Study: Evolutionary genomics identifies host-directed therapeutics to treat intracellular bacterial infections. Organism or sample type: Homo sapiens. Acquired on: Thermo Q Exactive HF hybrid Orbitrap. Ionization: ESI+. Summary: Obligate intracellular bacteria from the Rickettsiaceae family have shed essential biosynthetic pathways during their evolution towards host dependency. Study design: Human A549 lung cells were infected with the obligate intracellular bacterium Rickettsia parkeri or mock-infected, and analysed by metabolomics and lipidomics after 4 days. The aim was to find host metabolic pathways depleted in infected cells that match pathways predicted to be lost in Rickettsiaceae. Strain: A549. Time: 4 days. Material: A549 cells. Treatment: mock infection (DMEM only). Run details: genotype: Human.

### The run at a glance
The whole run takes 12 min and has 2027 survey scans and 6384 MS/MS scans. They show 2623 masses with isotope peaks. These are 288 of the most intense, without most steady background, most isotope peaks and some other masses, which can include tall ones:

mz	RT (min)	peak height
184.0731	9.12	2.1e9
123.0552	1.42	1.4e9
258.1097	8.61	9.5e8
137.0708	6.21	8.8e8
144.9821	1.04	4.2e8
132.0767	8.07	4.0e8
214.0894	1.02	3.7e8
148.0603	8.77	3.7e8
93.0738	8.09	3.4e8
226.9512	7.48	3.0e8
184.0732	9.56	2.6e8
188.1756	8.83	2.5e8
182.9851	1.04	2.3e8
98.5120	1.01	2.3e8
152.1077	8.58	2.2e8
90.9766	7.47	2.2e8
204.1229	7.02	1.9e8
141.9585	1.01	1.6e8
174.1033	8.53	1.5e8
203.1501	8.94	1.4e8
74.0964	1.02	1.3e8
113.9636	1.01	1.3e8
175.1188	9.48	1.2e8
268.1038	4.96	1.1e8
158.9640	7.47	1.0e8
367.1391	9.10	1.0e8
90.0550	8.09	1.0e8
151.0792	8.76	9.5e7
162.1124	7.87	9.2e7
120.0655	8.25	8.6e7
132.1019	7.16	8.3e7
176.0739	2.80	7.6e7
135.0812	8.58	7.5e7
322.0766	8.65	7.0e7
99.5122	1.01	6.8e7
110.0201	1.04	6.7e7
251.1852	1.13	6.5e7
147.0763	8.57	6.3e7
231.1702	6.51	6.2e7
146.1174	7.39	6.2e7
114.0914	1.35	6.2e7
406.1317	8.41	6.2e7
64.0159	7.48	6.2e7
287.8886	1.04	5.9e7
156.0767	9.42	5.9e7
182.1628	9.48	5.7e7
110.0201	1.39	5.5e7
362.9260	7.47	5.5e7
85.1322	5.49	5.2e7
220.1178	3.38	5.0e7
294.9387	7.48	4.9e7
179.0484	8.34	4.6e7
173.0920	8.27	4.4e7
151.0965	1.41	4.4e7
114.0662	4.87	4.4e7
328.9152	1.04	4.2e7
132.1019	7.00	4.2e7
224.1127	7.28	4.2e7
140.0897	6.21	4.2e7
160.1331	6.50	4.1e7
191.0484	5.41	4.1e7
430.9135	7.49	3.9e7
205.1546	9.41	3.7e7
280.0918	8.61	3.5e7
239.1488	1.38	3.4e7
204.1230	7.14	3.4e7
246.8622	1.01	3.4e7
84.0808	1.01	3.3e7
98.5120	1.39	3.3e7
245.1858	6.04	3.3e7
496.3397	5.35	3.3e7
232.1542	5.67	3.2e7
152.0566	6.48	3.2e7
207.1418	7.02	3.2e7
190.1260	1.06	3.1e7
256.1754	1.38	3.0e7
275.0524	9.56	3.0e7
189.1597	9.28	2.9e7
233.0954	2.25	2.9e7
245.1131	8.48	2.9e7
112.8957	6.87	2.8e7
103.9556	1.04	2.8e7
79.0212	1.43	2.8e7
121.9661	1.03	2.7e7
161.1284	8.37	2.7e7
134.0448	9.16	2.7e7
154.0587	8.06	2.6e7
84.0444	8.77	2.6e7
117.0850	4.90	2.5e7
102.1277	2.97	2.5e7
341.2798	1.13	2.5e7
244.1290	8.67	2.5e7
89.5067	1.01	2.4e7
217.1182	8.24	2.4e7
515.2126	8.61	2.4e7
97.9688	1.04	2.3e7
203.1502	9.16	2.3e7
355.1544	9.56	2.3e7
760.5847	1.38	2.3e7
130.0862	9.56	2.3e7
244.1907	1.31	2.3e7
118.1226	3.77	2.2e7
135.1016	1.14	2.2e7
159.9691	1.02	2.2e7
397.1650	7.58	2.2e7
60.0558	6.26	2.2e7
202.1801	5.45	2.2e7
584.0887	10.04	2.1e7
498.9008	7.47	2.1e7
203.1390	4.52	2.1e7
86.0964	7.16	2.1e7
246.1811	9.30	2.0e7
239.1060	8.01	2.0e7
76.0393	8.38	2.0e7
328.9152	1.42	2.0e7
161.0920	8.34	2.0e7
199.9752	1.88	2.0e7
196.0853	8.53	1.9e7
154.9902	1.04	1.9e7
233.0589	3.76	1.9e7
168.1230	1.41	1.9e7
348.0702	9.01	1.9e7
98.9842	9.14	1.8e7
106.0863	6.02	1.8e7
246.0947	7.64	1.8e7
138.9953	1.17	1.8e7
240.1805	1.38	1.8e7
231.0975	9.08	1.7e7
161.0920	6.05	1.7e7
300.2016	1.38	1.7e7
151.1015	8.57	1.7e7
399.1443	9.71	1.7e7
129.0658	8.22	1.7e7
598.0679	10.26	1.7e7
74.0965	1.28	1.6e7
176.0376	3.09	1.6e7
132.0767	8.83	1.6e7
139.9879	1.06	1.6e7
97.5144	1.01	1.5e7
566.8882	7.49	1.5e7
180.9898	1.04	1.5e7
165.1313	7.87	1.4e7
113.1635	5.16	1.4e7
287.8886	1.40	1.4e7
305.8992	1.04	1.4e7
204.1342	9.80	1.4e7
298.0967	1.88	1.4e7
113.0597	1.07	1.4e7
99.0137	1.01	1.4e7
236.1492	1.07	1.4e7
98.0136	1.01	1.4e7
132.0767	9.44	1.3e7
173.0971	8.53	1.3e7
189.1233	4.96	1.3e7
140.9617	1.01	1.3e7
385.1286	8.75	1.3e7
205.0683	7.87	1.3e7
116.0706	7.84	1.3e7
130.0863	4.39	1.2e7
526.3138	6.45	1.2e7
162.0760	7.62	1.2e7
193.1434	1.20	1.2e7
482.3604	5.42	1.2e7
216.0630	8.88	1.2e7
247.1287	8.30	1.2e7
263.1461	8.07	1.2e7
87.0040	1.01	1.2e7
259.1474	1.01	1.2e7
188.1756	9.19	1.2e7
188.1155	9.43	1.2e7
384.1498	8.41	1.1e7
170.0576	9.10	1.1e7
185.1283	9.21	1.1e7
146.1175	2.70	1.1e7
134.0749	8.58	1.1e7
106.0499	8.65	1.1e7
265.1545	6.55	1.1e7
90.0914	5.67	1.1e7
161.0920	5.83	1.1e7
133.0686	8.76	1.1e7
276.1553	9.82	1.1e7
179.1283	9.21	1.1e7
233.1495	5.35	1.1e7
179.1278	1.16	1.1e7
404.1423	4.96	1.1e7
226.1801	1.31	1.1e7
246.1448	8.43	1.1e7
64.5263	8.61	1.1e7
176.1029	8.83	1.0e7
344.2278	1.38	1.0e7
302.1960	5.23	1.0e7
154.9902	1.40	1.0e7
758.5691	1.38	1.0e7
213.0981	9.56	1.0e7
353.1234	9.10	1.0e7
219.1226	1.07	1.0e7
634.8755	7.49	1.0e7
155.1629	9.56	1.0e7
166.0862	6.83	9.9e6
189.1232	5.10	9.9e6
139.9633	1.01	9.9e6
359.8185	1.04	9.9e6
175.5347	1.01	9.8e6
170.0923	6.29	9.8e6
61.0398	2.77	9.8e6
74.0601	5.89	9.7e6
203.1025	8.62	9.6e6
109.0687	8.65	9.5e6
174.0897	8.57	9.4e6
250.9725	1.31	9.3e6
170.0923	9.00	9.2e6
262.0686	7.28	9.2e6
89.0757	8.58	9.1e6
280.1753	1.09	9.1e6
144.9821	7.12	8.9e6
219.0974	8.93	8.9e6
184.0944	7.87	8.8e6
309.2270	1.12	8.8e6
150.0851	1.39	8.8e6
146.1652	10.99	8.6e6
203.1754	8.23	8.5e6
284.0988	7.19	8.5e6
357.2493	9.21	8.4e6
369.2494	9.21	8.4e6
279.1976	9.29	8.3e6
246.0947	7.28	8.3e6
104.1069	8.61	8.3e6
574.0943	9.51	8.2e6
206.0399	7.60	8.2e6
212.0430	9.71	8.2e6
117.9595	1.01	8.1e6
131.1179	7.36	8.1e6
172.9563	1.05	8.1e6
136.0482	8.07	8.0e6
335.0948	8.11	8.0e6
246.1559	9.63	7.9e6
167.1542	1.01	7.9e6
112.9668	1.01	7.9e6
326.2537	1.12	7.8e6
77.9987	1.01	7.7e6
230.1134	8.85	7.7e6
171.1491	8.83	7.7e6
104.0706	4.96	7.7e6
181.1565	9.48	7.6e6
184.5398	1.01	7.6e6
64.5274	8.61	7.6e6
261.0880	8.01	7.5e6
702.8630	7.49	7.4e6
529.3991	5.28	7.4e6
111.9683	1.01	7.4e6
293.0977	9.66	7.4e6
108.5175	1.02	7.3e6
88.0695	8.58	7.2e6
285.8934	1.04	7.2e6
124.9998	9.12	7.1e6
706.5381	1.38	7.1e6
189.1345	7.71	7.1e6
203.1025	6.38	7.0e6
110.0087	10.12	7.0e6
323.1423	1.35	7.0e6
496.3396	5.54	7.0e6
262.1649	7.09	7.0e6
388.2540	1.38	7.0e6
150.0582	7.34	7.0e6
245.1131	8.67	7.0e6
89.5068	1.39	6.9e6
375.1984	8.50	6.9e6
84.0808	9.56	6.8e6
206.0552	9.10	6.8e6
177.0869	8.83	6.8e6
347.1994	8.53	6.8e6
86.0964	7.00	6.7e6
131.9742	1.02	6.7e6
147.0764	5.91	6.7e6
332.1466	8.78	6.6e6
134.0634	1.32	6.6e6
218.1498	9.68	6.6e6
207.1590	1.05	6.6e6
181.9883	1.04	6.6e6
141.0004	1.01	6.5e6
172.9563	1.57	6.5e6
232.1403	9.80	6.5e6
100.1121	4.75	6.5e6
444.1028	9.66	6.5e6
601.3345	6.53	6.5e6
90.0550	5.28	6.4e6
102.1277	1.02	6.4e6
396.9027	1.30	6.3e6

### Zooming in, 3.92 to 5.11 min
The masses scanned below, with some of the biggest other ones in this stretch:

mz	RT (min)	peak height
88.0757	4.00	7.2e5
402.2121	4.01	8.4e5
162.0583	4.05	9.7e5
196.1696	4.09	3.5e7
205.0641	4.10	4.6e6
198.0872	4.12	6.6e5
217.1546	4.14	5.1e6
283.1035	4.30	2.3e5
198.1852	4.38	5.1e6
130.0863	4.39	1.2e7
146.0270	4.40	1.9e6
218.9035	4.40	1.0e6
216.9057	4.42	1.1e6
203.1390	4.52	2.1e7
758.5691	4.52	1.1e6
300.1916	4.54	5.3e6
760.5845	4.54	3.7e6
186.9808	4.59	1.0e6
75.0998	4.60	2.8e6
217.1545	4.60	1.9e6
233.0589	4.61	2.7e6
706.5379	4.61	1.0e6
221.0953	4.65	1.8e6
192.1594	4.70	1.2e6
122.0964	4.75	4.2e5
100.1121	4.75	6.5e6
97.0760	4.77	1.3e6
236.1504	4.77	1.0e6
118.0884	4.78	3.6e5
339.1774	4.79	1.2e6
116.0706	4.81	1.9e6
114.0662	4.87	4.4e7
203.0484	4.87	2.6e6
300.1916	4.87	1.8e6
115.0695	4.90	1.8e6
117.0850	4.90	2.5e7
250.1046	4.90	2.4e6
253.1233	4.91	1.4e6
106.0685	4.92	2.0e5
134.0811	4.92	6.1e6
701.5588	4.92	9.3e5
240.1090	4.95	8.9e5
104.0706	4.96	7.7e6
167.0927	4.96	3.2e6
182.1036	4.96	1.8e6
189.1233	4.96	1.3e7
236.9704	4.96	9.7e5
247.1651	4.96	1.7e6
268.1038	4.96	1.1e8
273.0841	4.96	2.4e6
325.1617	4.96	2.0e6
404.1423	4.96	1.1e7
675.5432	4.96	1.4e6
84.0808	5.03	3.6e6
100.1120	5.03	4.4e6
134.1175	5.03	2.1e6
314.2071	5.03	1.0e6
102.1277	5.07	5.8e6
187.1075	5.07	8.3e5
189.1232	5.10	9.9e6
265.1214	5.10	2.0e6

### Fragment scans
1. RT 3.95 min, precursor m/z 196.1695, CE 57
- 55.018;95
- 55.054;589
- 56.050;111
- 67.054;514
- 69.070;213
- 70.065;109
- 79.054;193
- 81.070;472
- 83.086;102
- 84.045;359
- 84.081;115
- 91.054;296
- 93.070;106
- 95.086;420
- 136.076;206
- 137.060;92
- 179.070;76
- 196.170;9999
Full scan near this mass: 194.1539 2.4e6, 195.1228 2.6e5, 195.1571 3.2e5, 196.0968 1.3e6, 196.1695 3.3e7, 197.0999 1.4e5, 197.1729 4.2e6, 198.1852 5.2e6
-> Likely formula C12H21NO ([M+H]+, ion C12H22NO+).
Candidates for C12H21NO [M+H]+, with the chance of each: 5-[(E)-oct-1-enyl]pyrrolidin-2-one, CCCCCCC=CC1CCC(=O)N1 16%; something else 84%
Fragment ions: 196.170 C12H22NO+ precursor; 95.086 C7H11+; 93.070 C7H9+; 91.054 C7H7+; 84.081 C5H10N+; 84.045 C4H6NO+; 83.086 C6H11+; 81.070 C6H9+; 79.054 C6H7+; 70.065 C4H8N+; 69.070 C5H9+; 67.054 C5H7+; 56.050 C3H6N+; 55.054 C4H7+; 55.018 C3H3O+

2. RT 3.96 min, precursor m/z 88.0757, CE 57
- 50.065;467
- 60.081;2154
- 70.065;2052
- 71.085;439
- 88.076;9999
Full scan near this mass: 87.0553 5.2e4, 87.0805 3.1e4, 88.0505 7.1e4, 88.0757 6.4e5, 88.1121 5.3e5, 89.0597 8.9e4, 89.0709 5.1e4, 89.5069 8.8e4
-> Likely formula C4H9NO ([M+H]+, ion C4H10NO+).
Candidates for C4H9NO [M+H]+, with the chance of each: 2-(1-Aziridinyl)ethanol, OCCN1CC1 14%; (1-methylaziridin-2-yl)methanol, CN1CC1CO 5%; 2-aminobut-3-en-2-ol, C=CC(C)(N)O 5%; something else 76%
Fragment ions: 88.076 C4H10NO+ precursor; 70.065 C4H8N+ (H2O lost); 60.081 C3H10N+ (CO lost)

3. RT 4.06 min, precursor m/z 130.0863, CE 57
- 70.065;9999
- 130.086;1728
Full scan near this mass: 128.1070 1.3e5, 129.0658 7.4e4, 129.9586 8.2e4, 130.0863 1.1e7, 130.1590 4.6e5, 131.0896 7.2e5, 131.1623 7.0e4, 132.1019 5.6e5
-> Composition C6H12NO2+; not identified further. This scan alone may not settle the call.
Fragment ions: 130.086 C6H12NO2+ precursor; 70.065 C4H8N+ (C2H4O2 lost)

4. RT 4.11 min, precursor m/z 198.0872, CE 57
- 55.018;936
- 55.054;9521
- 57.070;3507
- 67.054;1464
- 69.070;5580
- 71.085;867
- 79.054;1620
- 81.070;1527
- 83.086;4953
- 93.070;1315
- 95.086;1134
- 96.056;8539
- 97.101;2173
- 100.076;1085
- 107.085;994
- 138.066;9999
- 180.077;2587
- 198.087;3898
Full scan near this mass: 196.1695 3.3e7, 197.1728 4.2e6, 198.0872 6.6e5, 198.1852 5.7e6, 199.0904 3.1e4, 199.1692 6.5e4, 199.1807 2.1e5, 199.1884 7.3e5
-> Likely formula C8H11N3O3 ([M+H]+, ion C8H12N3O3+). The spectrum may be mixed.
Candidates for C8H11N3O3 [M+H]+, with the chance of each: 3-(2-acetamido-1H-imidazol-5-yl)propanoic acid, CC(=O)Nc1ncc(CCC(=O)O)[nH]1 31%; N-Acetylhistidine, CC(=O)NC(Cc1cnc[nH]1)C(=O)O 14%; something else 55%
Fragment ions: 198.087 C8H12N3O3+ precursor; 180.077 C8H10N3O2+ (H2O lost); 138.066 C6H8N3O+ (C2H4O2 lost); 100.076 C5H10NO+ (C3H2N2O2 lost); 96.056 C4H6N3+; 95.086 C7H11+; 93.070 C7H9+; 83.086 C6H11+; 81.070 C6H9+; 79.054 C6H7+; 71.085 C5H11+; 69.070 C5H9+; 67.054 C5H7+; 57.070 C4H9+; 55.054 C4H7+; 55.018 C3H3O+

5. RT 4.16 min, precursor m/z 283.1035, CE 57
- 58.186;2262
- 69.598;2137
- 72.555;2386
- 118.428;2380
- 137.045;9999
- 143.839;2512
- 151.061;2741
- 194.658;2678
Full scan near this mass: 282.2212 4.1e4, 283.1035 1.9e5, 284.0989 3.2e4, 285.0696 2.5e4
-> Likely formula C11H14N4O5 ([M+H]+, ion C11H15N4O5+). Some main peaks are unassigned, so the spectrum may be mixed.

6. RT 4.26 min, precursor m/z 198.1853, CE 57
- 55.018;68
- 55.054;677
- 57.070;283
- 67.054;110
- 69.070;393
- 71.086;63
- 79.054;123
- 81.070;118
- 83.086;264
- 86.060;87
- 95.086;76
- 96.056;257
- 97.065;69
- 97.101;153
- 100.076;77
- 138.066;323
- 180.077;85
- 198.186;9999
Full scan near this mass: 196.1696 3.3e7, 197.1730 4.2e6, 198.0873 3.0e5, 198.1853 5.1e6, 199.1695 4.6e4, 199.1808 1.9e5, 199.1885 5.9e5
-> Tentatively Azacyclotridecan-2-one, O=C1CCCCCCCCCCCN1 (C12H23NO, [M+H]+).
Candidates for C12H23NO [M+H]+, with the chance of each: Azacyclotridecan-2-one, O=C1CCCCCCCCCCCN1 60%; something else 40%
Fragment ions: 198.186 C12H24NO+ precursor; 100.076 C5H10NO+ (C7H14 lost); 97.101 C7H13+; 97.065 C6H9O+; 95.086 C7H11+; 86.060 C4H8NO+; 83.086 C6H11+; 81.070 C6H9+; 79.054 C6H7+; 71.086 C5H11+; 69.070 C5H9+; 67.054 C5H7+; 57.070 C4H9+; 55.054 C4H7+; 55.018 C3H3O+

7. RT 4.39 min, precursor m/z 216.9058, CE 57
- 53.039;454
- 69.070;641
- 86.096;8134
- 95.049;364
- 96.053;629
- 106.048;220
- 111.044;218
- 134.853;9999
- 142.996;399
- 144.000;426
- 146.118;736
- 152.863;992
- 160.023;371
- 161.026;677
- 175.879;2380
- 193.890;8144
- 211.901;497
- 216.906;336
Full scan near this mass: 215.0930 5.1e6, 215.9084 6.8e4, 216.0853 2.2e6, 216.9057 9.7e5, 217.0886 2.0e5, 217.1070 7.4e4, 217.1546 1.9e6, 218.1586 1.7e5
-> No confident formula. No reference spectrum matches. The spectrum may be mixed.

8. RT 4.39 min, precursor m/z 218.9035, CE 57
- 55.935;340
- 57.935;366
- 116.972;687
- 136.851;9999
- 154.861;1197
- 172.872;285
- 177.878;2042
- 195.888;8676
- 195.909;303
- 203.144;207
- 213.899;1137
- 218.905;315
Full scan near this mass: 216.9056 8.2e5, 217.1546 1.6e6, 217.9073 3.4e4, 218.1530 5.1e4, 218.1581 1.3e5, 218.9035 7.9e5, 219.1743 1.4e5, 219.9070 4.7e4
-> Likely inorganic or metal-containing ion.

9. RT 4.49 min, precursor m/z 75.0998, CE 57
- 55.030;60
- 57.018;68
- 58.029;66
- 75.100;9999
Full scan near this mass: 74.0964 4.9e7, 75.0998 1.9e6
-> Composition C4H12N+; not identified further. What was isolated is the M+1 isotope of that ion.

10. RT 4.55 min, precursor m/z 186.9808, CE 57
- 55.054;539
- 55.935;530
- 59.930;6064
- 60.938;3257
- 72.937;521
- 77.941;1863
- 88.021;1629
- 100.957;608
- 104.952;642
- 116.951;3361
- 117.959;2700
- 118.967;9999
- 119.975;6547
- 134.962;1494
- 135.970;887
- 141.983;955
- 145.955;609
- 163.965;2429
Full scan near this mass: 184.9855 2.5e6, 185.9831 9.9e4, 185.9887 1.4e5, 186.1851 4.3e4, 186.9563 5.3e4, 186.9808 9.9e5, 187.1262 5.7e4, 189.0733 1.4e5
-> Likely inorganic or metal-containing ion.

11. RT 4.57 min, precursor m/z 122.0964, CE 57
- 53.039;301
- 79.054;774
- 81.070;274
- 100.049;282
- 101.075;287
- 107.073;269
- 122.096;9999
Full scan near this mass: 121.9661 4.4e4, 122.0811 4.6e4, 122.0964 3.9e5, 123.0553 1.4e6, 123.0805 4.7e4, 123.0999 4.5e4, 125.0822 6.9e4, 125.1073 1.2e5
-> Composition C8H12N+; not identified further. Likely class: Pyridines and derivatives.
Fragment ions: 122.096 C8H12N+ precursor; 107.073 C7H9N+•; 81.070 C6H9+ (C2H3N lost); 79.054 C6H7+ (C2H5N lost); 53.039 C4H5+ (C4H7N lost)

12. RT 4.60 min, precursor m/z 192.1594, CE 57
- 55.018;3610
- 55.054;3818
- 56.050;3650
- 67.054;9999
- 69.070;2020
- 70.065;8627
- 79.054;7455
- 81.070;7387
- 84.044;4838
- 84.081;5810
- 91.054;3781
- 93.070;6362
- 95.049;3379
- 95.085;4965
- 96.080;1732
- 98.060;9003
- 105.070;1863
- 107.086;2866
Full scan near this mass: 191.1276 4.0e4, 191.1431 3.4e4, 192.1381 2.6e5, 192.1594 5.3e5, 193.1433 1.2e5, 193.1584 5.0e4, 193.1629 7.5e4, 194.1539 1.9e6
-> Composition C9H22NO3+; not identified further.
Fragment ions: 107.086 C8H11+; 105.070 C8H9+; 98.060 C5H8NO+; 96.080 C6H10N+; 95.085 C7H11+; 95.049 C6H7O+; 93.070 C7H9+; 91.054 C7H7+; 84.081 C5H10N+; 84.044 C4H6NO+; 81.070 C6H9+; 79.054 C6H7+; 70.065 C4H8N+; 69.070 C5H9+; 67.054 C5H7+; 56.050 C3H6N+; 55.054 C4H7+; 55.018 C3H3O+

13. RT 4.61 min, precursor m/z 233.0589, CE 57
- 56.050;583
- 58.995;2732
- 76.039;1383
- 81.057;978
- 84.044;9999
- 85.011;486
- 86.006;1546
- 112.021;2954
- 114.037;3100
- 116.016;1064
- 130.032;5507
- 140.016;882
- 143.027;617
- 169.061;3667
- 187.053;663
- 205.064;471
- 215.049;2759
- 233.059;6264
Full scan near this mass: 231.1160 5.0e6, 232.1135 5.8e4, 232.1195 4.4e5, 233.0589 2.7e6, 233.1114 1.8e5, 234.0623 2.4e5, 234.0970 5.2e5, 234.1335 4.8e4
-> Composition C8H13N2O4S+; not identified further. Likely class: Carboxylic acids and derivatives.
Fragment ions: 233.059 C8H13N2O4S+ precursor; 215.049 C8H11N2O3S+ (H2O lost); 205.064 C7H13N2O3S+ (CO lost); 187.053 C7H11N2O2S+ (CH2O2 lost); 169.061 C7H9N2O3+ (CH4OS lost); 143.027 C5H7N2OS+ (C3H6O3 lost); 140.016 C6H6NOS+ (C2H7NO3 lost); 130.032 C5H8NOS+; 116.016 C4H6NOS+; 114.037 C5H8NS+; 112.021 C5H6NS+; 86.006 C3H4NS+; 85.011 C4H5S+; 84.044 C4H6NO+; 76.039 C2H6NO2+; 58.995 C2H3S+; 56.050 C3H6N+

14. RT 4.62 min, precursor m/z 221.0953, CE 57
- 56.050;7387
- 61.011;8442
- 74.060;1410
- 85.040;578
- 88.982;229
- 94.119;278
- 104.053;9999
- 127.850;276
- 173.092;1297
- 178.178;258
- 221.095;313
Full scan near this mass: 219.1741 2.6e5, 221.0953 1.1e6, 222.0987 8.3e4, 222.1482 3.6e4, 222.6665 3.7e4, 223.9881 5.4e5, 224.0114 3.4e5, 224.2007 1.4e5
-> Likely formula C8H16N2O3S ([M+H]+, ion C8H17N2O3S+).
Candidates for C8H16N2O3S [M+H]+, with the chance of each: H-Met-Ala-OH, CSCCC(N)C(=O)NC(C)C(=O)O 43%; Alanyl-methionine, CSCCC(NC(=O)C(C)N)C(=O)O 21%; something else 36%
Fragment ions: 221.095 C8H17N2O3S+ precursor; 173.092 C7H13N2O3+ (CH4S lost); 104.053 C4H10NS+; 85.040 C3H5N2O+; 74.060 C3H8NO+; 61.011 C2H5S+; 56.050 C3H6N+

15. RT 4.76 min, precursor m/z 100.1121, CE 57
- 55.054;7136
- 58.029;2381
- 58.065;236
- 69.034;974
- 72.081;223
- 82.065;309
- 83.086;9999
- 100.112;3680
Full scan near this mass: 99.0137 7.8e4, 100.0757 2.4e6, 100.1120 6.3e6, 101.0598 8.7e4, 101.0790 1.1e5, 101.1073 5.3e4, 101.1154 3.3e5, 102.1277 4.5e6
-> Composition C6H14N+; not identified further.
Fragment ions: 100.112 C6H14N+ precursor; 83.086 C6H11+ (NH3 lost); 55.054 C4H7+ (C2H7N lost)

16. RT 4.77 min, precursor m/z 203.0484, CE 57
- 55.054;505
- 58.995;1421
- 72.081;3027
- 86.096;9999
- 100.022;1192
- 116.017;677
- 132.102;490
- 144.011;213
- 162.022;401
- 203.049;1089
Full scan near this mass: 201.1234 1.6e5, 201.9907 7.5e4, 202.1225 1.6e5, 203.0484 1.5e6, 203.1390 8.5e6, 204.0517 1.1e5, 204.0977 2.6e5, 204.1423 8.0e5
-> Composition C7H11N2O3S+; not identified further. Some main peaks are unassigned, so the spectrum may be mixed. The spectrum may be mixed.

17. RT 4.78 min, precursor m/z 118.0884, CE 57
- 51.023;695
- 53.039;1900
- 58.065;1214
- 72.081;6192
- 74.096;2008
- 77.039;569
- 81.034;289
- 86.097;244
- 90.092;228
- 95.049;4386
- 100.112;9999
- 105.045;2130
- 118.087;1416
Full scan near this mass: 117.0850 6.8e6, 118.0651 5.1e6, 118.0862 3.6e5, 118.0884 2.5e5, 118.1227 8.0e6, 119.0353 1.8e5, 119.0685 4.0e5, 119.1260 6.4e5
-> No confident formula. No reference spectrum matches. The spectrum may be mixed.

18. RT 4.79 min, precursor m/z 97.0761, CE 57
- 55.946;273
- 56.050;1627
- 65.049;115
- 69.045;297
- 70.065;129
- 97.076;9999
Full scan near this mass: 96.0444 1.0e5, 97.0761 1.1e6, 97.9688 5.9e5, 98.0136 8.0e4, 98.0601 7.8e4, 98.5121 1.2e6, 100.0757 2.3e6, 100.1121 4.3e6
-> Composition C5H9N2+; not identified further.
Fragment ions: 97.076 C5H9N2+ precursor; 70.065 C4H8N+ (HCN lost); 69.045 C3H5N2+ (C2H4 lost); 56.050 C3H6N+ (C2H3N lost)

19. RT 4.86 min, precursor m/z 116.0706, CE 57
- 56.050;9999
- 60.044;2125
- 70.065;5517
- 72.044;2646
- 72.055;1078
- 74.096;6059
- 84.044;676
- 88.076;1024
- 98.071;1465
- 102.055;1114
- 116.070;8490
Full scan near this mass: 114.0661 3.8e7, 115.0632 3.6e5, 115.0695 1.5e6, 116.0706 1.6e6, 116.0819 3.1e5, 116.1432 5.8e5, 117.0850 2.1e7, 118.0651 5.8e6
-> Tentatively Proline, O=C(O)C1CCCN1 (C5H9NO2, [M+H]+).
Candidates for C5H9NO2 [M+H]+, with the chance of each: Proline, O=C(O)C1CCCN1 60%; something else 40%
Fragment ions: 116.070 C5H10NO2+ precursor; 102.055 C4H8NO2+ (CH2 lost); 88.076 C4H10NO+ (CO lost); 84.044 C4H6NO+ (CH4O lost); 72.044 C3H6NO+ (C2H4O lost); 70.065 C4H8N+ (CH2O2 lost); 60.044 C2H6NO+ (C3H4O lost); 56.050 C3H6N+ (C2H4O2 lost)

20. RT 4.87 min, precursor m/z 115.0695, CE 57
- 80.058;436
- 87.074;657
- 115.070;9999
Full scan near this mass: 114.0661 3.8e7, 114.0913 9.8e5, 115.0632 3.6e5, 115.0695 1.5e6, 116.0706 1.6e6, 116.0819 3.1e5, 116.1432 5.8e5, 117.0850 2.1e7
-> Ion formula probably C4H8N3O+. What was isolated is the M+1 isotope of that ion.

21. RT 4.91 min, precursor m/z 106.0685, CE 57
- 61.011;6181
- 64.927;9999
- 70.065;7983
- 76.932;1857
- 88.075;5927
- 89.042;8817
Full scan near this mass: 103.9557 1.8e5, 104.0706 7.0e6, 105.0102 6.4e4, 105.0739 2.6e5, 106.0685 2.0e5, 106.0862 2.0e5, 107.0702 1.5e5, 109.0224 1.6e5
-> Neutral losses: NH3 to 89.042, C2H7N to 61.011. No confident formula. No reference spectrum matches.

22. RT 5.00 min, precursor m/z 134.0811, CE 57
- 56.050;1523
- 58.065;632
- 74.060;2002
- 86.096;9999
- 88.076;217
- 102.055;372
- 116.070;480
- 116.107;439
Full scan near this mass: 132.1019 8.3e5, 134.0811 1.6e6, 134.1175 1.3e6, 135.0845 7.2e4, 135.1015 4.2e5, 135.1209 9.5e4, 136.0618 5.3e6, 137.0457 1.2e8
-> Composition C5H12NO3+; not identified further.

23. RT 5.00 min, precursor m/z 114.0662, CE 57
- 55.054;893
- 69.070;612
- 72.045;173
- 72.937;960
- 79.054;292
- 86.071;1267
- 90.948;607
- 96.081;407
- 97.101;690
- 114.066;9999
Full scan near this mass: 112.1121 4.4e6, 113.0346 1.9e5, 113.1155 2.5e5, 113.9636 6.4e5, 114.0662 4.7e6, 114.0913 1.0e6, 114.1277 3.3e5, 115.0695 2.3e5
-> Likely formula C4H7N3O ([M+H]+, ion C4H8N3O+).

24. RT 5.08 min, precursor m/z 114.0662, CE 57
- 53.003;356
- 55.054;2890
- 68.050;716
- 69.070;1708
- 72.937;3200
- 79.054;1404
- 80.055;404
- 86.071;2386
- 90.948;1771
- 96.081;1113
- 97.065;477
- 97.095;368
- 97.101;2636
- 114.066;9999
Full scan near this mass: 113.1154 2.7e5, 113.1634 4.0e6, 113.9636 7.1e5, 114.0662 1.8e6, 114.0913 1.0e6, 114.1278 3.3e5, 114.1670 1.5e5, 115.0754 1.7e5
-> Likely formula C4H7N3O ([M+H]+, ion C4H8N3O+). The spectrum may be mixed.

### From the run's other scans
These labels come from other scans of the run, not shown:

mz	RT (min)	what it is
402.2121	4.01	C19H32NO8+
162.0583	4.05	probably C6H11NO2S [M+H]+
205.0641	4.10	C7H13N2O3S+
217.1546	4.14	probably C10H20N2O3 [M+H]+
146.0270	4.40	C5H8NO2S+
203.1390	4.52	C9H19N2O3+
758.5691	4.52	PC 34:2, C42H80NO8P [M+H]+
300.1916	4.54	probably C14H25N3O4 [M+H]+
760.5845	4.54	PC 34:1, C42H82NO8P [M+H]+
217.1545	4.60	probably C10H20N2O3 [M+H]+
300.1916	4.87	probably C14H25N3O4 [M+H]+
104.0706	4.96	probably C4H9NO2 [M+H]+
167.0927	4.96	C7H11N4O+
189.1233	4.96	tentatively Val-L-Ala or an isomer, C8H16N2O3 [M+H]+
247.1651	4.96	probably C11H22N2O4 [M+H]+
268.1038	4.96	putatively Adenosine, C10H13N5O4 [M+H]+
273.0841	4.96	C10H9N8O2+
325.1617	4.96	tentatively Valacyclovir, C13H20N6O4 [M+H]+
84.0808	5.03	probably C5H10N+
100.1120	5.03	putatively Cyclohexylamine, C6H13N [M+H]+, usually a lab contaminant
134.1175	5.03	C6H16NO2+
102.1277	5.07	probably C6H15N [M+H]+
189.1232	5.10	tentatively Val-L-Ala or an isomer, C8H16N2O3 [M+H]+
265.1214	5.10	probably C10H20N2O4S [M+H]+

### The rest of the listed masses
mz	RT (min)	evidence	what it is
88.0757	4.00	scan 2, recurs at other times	probably C4H9NO [M+H]+ (perhaps background, or a peak's tail)
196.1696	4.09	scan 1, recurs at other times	probably C12H21NO [M+H]+ (perhaps background, or a peak's tail)
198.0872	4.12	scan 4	probably C8H11N3O3 [M+H]+ (the spectrum may be mixed)
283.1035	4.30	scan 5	probably C11H14N4O5 [M+H]+ (the spectrum may be mixed)
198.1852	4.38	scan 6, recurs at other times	tentatively Azacyclotridecan-2-one, C12H23NO [M+H]+, usually a lab contaminant (perhaps background, or a peak's tail)
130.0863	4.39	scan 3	probably C6H12NO2+
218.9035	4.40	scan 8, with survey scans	probably an isotope peak of 216.9057
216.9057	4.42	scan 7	not assigned
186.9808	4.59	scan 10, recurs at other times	probably an inorganic or metal-containing ion (perhaps background, or a peak's tail)
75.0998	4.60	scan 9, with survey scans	probably an isotope peak of 74.0964
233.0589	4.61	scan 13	C8H13N2O4S+
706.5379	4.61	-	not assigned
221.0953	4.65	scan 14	probably C8H16N2O3S [M+H]+
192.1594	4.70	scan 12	C9H22NO3+
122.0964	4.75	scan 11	C8H12N+
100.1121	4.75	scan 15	C6H14N+
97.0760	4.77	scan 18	C5H9N2+
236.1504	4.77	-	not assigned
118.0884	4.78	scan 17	not assigned
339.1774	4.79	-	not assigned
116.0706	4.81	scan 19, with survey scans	probably an isotope peak of 114.0662, and not the ion that its scan alone suggests
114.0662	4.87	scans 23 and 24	probably C4H7N3O [M+H]+
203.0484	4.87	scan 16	probably C7H11N2O3S+ (the spectrum may be mixed)
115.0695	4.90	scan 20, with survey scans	probably an isotope peak of 114.0662
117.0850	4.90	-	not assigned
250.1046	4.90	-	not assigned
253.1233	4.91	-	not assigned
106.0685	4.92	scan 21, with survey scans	probably an isotope peak of 104.0706
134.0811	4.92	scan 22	probably C5H12NO3+
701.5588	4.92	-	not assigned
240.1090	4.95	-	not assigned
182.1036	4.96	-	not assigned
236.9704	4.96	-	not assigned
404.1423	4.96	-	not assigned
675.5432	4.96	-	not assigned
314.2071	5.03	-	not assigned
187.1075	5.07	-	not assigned